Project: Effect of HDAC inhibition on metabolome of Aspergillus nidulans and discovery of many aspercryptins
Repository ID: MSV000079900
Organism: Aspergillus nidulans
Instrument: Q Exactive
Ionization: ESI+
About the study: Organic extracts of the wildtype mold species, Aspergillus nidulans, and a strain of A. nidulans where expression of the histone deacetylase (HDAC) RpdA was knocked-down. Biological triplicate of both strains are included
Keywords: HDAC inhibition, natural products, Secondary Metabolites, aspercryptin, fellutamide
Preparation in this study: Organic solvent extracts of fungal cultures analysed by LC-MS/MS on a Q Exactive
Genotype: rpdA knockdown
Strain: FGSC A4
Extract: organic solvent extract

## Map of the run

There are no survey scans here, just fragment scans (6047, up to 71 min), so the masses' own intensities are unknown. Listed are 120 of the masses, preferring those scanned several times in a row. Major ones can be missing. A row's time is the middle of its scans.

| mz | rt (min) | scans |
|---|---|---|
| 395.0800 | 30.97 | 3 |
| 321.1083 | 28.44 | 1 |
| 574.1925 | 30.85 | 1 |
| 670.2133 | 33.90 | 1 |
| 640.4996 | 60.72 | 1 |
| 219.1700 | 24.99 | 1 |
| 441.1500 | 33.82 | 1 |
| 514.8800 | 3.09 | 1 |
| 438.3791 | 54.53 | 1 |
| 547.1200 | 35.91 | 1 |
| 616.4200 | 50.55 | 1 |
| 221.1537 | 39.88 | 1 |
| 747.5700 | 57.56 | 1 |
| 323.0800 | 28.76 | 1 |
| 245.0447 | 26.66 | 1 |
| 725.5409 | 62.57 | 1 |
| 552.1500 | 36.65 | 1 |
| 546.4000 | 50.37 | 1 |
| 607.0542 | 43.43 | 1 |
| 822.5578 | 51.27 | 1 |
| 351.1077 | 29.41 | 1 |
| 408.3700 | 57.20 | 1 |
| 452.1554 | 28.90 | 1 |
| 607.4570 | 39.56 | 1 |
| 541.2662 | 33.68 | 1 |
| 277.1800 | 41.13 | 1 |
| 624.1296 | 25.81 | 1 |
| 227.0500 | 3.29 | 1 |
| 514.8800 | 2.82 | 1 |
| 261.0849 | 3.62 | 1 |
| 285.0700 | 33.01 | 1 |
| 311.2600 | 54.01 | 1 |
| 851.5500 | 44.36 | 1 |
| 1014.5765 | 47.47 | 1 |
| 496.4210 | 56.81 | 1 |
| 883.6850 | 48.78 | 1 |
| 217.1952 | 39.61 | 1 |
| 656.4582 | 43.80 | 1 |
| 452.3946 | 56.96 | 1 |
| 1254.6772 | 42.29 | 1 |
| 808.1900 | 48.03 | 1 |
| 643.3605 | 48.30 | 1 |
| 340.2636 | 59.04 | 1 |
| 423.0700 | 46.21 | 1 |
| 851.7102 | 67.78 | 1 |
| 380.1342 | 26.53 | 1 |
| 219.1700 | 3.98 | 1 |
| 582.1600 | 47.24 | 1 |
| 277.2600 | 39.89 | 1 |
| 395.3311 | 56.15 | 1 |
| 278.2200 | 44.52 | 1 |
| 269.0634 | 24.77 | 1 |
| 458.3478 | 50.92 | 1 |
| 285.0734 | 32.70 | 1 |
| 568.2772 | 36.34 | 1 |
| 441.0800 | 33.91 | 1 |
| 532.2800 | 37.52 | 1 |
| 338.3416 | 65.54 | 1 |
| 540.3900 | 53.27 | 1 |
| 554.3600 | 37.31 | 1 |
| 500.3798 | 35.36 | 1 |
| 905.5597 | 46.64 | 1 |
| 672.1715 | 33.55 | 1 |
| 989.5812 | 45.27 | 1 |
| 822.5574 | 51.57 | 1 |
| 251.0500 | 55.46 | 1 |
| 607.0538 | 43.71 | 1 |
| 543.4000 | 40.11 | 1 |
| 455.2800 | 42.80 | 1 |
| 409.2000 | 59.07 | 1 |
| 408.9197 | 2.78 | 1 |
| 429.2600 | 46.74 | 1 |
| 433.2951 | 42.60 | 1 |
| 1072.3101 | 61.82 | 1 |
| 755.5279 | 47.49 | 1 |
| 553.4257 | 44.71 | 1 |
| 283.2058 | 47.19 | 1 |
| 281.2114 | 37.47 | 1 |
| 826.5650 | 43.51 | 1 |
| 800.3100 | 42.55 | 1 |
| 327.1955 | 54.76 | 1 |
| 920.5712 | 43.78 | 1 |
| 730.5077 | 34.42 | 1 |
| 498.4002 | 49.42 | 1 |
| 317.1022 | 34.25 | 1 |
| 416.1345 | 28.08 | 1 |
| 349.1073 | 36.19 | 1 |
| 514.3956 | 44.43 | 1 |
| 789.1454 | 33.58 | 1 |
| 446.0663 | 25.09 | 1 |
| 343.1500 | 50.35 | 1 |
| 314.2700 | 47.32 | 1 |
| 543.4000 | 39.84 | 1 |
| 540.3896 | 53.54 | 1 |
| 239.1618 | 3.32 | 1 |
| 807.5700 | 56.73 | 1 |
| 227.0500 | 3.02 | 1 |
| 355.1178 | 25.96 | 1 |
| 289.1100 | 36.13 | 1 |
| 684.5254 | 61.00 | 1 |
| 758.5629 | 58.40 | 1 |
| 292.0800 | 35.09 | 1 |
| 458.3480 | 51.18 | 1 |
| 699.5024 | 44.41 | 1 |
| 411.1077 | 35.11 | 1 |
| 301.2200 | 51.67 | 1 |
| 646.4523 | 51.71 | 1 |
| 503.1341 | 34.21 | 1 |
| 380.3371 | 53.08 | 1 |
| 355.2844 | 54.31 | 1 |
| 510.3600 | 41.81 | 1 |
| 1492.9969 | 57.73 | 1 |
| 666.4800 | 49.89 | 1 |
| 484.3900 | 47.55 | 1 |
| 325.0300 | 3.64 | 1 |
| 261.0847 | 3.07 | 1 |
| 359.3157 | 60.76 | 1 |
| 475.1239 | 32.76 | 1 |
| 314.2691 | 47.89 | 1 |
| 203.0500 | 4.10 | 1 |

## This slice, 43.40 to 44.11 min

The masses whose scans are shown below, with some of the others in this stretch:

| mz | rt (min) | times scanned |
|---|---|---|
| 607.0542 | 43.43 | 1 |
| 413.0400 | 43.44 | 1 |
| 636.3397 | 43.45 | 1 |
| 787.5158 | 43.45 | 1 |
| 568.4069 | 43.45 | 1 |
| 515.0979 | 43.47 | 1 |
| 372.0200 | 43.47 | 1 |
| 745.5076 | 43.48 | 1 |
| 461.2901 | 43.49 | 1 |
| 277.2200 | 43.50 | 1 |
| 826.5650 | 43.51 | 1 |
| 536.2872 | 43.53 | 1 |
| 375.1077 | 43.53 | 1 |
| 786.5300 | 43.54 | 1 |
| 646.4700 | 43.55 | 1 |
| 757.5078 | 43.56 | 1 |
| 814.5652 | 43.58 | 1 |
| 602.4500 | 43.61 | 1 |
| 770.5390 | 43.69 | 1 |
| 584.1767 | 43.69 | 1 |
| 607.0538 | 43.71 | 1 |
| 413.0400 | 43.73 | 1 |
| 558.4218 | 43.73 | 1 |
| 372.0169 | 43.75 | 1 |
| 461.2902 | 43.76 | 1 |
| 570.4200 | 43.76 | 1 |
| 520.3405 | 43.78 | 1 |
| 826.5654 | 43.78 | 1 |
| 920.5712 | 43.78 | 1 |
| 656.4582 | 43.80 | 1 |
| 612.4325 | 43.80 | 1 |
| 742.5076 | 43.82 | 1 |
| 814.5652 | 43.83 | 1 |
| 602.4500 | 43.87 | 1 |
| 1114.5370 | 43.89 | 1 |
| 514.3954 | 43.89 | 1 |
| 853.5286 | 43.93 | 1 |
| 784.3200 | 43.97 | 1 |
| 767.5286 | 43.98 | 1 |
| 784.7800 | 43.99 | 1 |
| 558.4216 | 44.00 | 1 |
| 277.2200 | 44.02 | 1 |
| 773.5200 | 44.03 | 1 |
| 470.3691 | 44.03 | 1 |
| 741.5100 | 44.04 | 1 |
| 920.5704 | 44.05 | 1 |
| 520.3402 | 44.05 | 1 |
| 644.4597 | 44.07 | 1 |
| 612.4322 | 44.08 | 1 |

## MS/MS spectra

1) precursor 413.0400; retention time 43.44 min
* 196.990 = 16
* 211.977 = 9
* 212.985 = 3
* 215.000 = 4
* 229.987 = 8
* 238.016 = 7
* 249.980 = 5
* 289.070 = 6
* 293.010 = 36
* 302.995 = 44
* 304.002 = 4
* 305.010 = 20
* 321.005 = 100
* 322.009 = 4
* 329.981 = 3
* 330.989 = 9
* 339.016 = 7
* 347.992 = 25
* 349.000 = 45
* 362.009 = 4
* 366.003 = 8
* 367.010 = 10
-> Reads as iron adduct ion (FeC15H19NO9+).

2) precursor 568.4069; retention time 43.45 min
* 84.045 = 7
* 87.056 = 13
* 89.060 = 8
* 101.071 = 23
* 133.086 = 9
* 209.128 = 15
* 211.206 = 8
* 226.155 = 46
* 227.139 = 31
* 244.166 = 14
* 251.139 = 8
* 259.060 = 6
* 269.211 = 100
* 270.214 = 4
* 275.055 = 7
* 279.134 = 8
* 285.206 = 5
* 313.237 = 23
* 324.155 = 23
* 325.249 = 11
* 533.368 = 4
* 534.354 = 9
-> Likely CCCCCCCCCCCCCC(=O)NC(CC(N)=O)C(=O)NC(CCC(N)=O)C(=O)NC(C=O)CC(C)C or a close isomer (C29H53N5O6, [M+H]+). Class: Carboxylic acids and derivatives.
Peak assignments:
- 84.045 C4H6NO+
- 87.056 C3H7N2O+
- 101.071 C4H9N2O+
- 209.128 C11H17N2O2+
- 211.206 C14H27O+
- 226.155 C11H20N3O2+
- 227.139 C11H19N2O3+
- 244.166 C11H22N3O3+
- 251.139 C13H19N2O3+
- 259.060 C14H11O5+
- 279.134 C14H19N2O4+

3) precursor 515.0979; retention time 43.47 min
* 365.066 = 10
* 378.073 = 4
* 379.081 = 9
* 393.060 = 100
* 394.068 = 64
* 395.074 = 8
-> Formula candidates: C29H23O5S2+ 0.53; C23H24NaO10S+ 0.24. If right, neutral C29H22O5S2, [M+H]+. Assuming C29H23O5S2+: assigned ions: 393.060 C25H13O3S+, 379.081 C25H15O2S+, 365.066 C24H13O2S+.

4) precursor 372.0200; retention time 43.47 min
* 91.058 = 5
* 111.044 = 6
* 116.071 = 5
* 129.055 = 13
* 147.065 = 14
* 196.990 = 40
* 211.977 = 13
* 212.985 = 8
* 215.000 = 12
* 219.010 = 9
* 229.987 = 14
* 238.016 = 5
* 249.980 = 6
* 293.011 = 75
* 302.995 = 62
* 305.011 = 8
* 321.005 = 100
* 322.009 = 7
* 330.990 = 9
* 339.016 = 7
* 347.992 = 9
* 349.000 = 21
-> Low-mass fragments fit 129.055 C6H9O3+, 111.044 C6H7O2+.

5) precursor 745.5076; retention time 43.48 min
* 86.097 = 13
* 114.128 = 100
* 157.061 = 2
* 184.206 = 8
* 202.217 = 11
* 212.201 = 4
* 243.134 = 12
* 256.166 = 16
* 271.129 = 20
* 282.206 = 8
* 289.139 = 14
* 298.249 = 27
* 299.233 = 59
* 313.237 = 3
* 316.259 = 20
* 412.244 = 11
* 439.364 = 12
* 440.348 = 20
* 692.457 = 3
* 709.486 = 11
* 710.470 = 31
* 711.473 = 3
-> Likely formula C36H68N6O10 ([M+H]+, ion C36H69N6O10+). Class: Carboxylic acids and derivatives.
Peak assignments:
- 86.097 C5H12N+
- 114.128 C7H16N+
- 184.206 C12H26N+
- 202.217 C12H28NO+
- 243.134 C11H19N2O4+
- 256.166 C12H22N3O3+
- 282.206 C16H28NO3+
- 439.364 C24H47N4O3+
- 440.348 C22H44N6O3+•
- 709.486 C36H65N6O8+ loss of 2 H2O
- 710.470 C36H64N5O9+ loss of H2O + NH3

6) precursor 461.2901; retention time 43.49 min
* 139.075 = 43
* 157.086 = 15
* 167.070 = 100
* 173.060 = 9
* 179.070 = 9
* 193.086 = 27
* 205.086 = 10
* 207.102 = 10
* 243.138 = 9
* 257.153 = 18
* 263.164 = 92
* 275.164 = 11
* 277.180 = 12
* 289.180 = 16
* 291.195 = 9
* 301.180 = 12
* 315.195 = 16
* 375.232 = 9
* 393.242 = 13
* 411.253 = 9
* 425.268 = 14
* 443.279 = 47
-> Composition C27H41O6+; not identified further.
Peak assignments:
- 139.075 C8H11O2+
- 157.086 C8H13O3+
- 167.070 C9H11O3+
- 173.060 C11H9O2+
- 179.070 C10H11O3+
- 193.086 C11H13O3+
- 205.086 C12H13O3+
- 207.102 C12H15O3+
- 243.138 C16H19O2+
- 263.164 C16H23O3+
- 315.195 C20H27O3+
- 375.232 C26H31O2+
- 393.242 C26H33O3+
- 443.279 C27H39O5+ loss of H2O

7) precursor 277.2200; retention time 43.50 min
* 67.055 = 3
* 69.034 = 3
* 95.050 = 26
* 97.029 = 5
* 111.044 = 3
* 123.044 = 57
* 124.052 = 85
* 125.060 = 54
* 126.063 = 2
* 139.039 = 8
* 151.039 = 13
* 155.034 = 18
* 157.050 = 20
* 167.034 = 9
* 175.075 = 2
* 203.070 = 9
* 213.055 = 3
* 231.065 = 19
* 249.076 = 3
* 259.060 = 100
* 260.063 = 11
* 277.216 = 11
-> No confident match or formula.

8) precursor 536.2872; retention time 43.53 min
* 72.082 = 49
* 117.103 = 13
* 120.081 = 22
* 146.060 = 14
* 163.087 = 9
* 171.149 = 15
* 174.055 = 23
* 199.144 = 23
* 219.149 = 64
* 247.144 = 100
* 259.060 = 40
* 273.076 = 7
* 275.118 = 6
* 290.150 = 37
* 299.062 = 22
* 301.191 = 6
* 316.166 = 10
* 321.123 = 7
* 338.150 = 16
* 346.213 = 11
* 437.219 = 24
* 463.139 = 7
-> Likely formula C29H37N5O5 ([M+H]+, ion C29H38N5O5+).
Possible structures for C29H37N5O5 [M+H]+ (probability):
- CC(C)C1NC(=O)C(Cc2ccccc2)NC(=O)C(CC(=O)c2ccccc2N)NC(=O)C(C(C)C)NC1=O (in silico): 10%
- something else: 90%
Peak assignments:
- 72.082 C4H10N+
- 117.103 C5H13N2O+
- 120.081 C8H10N+
- 146.060 C9H8NO+
- 163.087 C9H11N2O+
- 171.149 C9H19N2O+
- 174.055 C10H8NO2+
- 199.144 C10H19N2O2+
- 219.149 C13H19N2O+
- 247.144 C14H19N2O2+
- 259.060 C14H11O5+
- 290.150 C15H20N3O3+
- 301.191 C18H25N2O2+
- 316.166 C17H22N3O3+
- 338.150 C19H20N3O3+
- 346.213 C19H28N3O3+
- 437.219 C24H29N4O4+ loss of C5H9NO

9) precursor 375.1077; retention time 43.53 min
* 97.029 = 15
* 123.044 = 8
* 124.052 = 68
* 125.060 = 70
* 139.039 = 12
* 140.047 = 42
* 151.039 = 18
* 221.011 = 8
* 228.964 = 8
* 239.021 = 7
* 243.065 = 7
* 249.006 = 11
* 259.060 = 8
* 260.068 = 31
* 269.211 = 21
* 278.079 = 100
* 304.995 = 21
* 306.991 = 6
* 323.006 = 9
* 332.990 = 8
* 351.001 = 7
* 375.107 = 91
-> Likely formula C19H18O8 ([M+H]+, ion C19H19O8+). Class: Benzene and substituted derivatives.
Peak assignments:
- 97.029 C5H5O2+
- 123.044 C7H7O2+
- 124.052 C7H8O2+•
- 125.060 C7H9O2+
- 139.039 C7H7O3+
- 140.047 C7H8O3+•
- 151.039 C8H7O3+
- 243.065 C14H11O4+
- 259.060 C14H11O5+
- 260.068 C14H12O5+•
- 278.079 C14H14O6+•
- 375.107 precursor

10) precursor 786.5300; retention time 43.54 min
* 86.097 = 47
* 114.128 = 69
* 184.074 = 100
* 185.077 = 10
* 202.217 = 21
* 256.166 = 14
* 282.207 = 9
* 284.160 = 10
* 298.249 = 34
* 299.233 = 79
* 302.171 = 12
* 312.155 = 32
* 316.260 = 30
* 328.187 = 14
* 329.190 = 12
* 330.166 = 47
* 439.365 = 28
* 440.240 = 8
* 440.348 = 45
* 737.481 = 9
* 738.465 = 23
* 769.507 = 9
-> Low-mass fragments fit 114.128 C7H16N+, 86.097 C5H12N+.

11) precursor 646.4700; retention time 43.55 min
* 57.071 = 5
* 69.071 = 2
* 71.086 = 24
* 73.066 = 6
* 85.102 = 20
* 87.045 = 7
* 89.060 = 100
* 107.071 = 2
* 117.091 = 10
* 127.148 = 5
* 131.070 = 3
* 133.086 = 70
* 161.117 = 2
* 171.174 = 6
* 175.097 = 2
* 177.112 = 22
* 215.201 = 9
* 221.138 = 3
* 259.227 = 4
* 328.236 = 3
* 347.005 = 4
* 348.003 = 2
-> Formula candidates: C35H68NO7S+ 0.34. Low-mass fragments fit 133.086 C6H13O3+, 127.148 C9H19+, 117.091 C6H13O2+, 89.060 C4H9O2+, 87.045 C4H7O2+, 85.102 C6H13+, 73.066 C4H9O+, 71.086 C5H11+.

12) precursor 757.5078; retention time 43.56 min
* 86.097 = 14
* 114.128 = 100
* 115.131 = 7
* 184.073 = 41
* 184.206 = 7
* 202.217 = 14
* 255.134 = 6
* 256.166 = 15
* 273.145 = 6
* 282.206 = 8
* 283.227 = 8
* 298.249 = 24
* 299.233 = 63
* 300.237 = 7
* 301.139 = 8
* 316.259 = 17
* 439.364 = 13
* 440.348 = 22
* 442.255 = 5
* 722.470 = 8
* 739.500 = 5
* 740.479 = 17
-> Low-mass fragments fit 114.128 C7H16N+, 86.097 C5H12N+.

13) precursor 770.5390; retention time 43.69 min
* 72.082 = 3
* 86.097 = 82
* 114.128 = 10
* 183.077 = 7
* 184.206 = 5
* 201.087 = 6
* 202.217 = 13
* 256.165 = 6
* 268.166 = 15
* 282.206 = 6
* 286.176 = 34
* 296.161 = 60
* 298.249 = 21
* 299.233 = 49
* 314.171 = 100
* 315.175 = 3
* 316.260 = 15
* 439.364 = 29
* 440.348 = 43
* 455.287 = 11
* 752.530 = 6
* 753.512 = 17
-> Low-mass fragments fit 114.128 C7H16N+, 86.097 C5H12N+.

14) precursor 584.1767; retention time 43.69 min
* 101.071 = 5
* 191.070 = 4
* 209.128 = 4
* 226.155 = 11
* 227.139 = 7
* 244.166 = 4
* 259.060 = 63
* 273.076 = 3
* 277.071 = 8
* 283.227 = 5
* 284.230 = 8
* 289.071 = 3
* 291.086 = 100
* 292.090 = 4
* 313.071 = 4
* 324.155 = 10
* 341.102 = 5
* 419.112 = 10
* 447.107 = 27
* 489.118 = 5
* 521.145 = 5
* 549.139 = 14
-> Likely formula C29H26O12 ([M+NH4]+, ion C29H30NO12+).

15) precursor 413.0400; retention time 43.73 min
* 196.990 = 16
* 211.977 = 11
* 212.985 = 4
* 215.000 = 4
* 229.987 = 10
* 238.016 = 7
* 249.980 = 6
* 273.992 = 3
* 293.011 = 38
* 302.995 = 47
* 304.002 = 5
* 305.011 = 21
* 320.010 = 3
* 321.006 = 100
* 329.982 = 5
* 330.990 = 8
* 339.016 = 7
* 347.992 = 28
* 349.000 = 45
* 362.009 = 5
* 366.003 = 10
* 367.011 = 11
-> Reads as iron adduct ion (FeC15H19NO9+).

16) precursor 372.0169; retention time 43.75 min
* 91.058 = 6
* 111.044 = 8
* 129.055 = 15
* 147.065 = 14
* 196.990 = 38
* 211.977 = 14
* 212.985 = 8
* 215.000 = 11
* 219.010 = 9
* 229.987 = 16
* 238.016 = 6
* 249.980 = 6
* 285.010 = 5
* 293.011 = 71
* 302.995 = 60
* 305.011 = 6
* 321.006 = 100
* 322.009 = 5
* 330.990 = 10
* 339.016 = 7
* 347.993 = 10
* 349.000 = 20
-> Formula candidates: C9H14N3O9S2+ 0.22. Low-mass fragments fit 129.055 C6H9O3+, 111.044 C6H7O2+.

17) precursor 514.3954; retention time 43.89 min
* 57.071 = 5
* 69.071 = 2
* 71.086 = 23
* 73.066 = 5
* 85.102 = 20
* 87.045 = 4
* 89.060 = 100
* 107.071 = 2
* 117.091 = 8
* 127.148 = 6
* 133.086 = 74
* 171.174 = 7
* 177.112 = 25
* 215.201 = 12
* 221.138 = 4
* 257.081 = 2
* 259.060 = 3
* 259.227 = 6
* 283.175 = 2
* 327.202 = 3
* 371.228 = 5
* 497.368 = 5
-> Likely formula C25H52O9 ([M+NH4]+, ion C25H56NO9+). Class: Organooxygen compounds.
Possible structures for C25H52O9 [M+NH4]+ (probability):
- CCCCCCCCCOCCOCCOCCOCCOCCOCCOCCOCCO: 46%
- CC(C)CCCCCCOCCOCCOCCOCCOCCOCCOCCOCCO (in silico): 3%
- something else: 51%
Peak assignments:
- 57.071 C4H9+
- 71.086 C5H11+
- 73.066 C4H9O+
- 85.102 C6H13+
- 89.060 C4H9O2+
- 117.091 C6H13O2+
- 127.148 C9H19+
- 133.086 C6H13O3+
- 171.174 C11H23O+
- 177.112 C8H17O4+
- 215.201 C13H27O2+
- 221.138 C10H21O5+
- 259.227 C15H31O3+
- 371.228 C16H35O9+
- 497.368 C25H53O9+ loss of NH3

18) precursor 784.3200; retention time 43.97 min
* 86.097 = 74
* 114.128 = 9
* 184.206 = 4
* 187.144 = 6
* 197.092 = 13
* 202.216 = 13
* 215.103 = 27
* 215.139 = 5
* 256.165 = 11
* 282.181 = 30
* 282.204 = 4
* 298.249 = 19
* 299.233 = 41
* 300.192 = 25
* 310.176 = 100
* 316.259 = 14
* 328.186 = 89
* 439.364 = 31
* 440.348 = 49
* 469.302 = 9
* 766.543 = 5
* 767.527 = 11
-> Low-mass fragments fit 114.128 C7H16N+, 86.097 C5H12N+.

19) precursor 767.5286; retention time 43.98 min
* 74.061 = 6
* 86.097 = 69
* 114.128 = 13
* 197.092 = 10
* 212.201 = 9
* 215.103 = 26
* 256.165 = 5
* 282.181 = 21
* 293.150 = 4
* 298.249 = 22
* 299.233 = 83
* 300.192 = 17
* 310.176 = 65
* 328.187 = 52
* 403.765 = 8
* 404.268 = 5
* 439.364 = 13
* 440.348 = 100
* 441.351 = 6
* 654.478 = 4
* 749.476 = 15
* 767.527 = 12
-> Low-mass fragments fit 114.128 C7H16N+, 86.097 C5H12N+, 74.061 C3H8NO+.

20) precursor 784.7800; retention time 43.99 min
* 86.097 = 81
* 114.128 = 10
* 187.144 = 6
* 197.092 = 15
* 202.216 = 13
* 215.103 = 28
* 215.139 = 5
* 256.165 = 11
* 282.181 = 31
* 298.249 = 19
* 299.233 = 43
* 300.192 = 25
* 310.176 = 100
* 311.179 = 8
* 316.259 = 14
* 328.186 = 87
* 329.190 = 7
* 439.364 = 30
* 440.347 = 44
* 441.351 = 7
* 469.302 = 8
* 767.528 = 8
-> Low-mass fragments fit 114.128 C7H16N+, 86.097 C5H12N+.

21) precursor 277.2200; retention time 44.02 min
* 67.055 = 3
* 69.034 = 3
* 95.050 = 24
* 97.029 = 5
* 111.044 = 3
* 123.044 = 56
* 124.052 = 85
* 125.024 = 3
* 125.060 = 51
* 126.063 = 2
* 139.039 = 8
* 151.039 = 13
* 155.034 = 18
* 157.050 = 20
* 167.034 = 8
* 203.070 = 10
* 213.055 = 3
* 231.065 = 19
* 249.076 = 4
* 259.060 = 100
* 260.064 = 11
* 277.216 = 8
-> No annotation.

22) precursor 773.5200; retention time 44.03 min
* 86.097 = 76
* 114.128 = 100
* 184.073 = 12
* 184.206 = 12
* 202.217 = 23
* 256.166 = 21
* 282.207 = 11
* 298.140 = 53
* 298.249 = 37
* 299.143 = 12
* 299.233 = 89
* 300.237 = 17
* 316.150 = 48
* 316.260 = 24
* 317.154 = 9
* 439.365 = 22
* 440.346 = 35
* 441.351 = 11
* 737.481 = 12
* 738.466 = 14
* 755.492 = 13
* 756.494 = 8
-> Low-mass fragments fit 114.128 C7H16N+, 86.097 C5H12N+.

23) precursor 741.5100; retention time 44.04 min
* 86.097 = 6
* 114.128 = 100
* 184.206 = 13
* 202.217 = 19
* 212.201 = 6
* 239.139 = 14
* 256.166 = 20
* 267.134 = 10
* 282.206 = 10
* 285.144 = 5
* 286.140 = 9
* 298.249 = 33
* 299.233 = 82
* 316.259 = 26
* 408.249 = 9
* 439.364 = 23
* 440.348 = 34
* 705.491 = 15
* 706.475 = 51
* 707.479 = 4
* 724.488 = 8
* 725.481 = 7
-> Tentative composition C37H69N6O9+.
Peak assignments:
- 86.097 C5H12N+
- 114.128 C7H16N+
- 184.206 C12H26N+
- 202.217 C12H28NO+
- 212.201 C13H26NO+
- 239.139 C12H19N2O3+
- 256.166 C12H22N3O3+
- 439.364 C24H47N4O3+
- 440.348 C22H44N6O3+•
- 705.491 C37H65N6O7+ loss of 2 H2O
- 706.475 C37H64N5O8+ loss of H2O + NH3
- 724.488 C37H66N5O9+ loss of NH3
- 725.481 C36H65N6O9+ loss of CH4

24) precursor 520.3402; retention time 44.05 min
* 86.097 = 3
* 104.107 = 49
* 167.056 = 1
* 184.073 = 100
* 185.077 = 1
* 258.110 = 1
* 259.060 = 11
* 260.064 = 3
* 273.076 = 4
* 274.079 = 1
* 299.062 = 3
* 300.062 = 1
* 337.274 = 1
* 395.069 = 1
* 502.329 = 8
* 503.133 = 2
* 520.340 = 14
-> [M+H]+ of LPC 18:2, C26H50NO7P (rule-based lipid annotation).
Peak assignments:
- 104.107 C5H14NO+
- 184.073 C5H15NO4P+
- 502.329 C26H49NO6P+ loss of H2O
- 520.340 precursor

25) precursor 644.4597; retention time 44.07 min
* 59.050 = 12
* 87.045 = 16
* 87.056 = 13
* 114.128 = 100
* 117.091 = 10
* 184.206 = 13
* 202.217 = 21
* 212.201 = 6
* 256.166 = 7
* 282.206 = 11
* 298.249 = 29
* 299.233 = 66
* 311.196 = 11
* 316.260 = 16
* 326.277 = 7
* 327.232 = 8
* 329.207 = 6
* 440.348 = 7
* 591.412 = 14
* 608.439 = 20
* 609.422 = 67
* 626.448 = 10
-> Likely formula C32H61N5O8 ([M+H]+, ion C32H62N5O8+).
Peak assignments:
- 59.050 C3H7O+
- 87.045 C4H7O2+
- 87.056 C3H7N2O+
- 114.128 C7H16N+
- 117.091 C6H13O2+
- 184.206 C12H26N+
- 202.217 C12H28NO+
- 212.201 C13H26NO+
- 256.166 C12H22N3O3+
- 282.206 C16H28NO3+
- 298.249 C16H32N3O2+
- 316.260 C16H34N3O3+
- 329.207 C16H29N2O5+
- 591.412 C32H55N4O6+ loss of 2 H2O + NH3
- 608.439 C32H58N5O6+ loss of 2 H2O
- 609.422 C32H57N4O7+ loss of H2O + NH3

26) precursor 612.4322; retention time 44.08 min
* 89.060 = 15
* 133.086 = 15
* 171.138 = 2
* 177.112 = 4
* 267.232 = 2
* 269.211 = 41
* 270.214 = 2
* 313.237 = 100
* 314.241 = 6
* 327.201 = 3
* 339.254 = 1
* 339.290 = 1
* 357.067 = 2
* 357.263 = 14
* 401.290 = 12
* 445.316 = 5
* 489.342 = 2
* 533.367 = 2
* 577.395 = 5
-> Low-mass fragments fit 133.086 C6H13O3+, 89.060 C4H9O2+.

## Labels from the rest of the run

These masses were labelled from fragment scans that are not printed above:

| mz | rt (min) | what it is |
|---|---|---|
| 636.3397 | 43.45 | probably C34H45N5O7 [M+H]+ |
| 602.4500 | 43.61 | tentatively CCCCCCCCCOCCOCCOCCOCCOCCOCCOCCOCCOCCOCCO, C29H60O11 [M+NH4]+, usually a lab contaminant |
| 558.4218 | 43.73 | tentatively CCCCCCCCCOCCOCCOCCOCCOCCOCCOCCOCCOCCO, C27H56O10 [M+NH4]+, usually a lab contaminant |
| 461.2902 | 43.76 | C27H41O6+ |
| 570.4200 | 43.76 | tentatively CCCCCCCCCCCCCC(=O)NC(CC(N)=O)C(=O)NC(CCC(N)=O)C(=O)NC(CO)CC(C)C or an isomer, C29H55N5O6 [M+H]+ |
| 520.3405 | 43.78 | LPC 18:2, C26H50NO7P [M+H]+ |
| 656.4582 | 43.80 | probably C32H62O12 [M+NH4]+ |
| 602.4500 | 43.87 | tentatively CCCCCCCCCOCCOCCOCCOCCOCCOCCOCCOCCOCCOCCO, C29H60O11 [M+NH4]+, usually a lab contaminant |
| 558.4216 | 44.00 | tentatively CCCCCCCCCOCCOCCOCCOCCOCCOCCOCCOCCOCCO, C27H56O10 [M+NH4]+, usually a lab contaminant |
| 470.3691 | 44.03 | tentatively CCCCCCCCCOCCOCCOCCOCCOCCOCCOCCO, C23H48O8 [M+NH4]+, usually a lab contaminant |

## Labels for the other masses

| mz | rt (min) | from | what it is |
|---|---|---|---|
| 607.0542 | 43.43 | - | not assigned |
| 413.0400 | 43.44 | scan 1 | probably an iron adduct ion |
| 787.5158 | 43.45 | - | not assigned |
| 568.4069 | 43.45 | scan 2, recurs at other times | likely CCCCCCCCCCCCCC(=O)NC(CC(N)=O)C(=O)NC(CCC(N)=O)C(=O)NC(C=O)CC(C)C or an isomer, C29H53N5O6 [M+H]+ (perhaps background, or a peak's tail) |
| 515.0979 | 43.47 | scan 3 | not assigned |
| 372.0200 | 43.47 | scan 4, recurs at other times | not assigned (perhaps background, or a peak's tail) |
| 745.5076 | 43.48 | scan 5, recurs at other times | probably C36H68N6O10 [M+H]+ (perhaps background, or a peak's tail) |
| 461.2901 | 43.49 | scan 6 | C27H41O6+ |
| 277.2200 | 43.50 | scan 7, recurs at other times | not assigned (perhaps background, or a peak's tail) |
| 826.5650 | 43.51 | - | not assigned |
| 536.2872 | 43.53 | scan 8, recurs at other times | probably C29H37N5O5 [M+H]+ (perhaps background, or a peak's tail) |
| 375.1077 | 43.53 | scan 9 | probably C19H18O8 [M+H]+ |
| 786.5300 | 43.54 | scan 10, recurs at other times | not assigned (perhaps background, or a peak's tail) |
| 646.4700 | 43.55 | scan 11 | not assigned |
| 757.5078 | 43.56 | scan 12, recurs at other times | not assigned (perhaps background, or a peak's tail) |
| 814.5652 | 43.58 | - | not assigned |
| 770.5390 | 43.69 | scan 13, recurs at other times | not assigned (perhaps background, or a peak's tail) |
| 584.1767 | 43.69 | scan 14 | probably C29H26O12 [M+NH4]+ |
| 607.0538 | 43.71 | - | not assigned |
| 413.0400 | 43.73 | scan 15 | probably an iron adduct ion |
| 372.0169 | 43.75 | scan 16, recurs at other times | not assigned (perhaps background, or a peak's tail) |
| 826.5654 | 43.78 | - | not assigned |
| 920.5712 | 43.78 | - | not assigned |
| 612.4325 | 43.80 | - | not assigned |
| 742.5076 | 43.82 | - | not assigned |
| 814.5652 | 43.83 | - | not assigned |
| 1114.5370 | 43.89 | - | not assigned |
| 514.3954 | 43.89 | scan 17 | probably C25H52O9 [M+NH4]+, in a PEG-type series, so probably a contaminant |
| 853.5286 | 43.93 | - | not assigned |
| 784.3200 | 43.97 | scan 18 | not assigned |
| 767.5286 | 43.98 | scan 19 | not assigned |
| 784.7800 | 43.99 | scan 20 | not assigned |
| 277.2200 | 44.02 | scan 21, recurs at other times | not assigned (perhaps background, or a peak's tail) |
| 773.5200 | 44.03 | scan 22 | not assigned |
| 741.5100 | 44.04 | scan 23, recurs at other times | tentatively C37H69N6O9+ (perhaps background, or a peak's tail) |
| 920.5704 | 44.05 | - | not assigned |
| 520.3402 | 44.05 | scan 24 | LPC 18:2, C26H50NO7P [M+H]+ |
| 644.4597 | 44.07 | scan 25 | probably C32H61N5O8 [M+H]+ |
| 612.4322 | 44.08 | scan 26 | not assigned |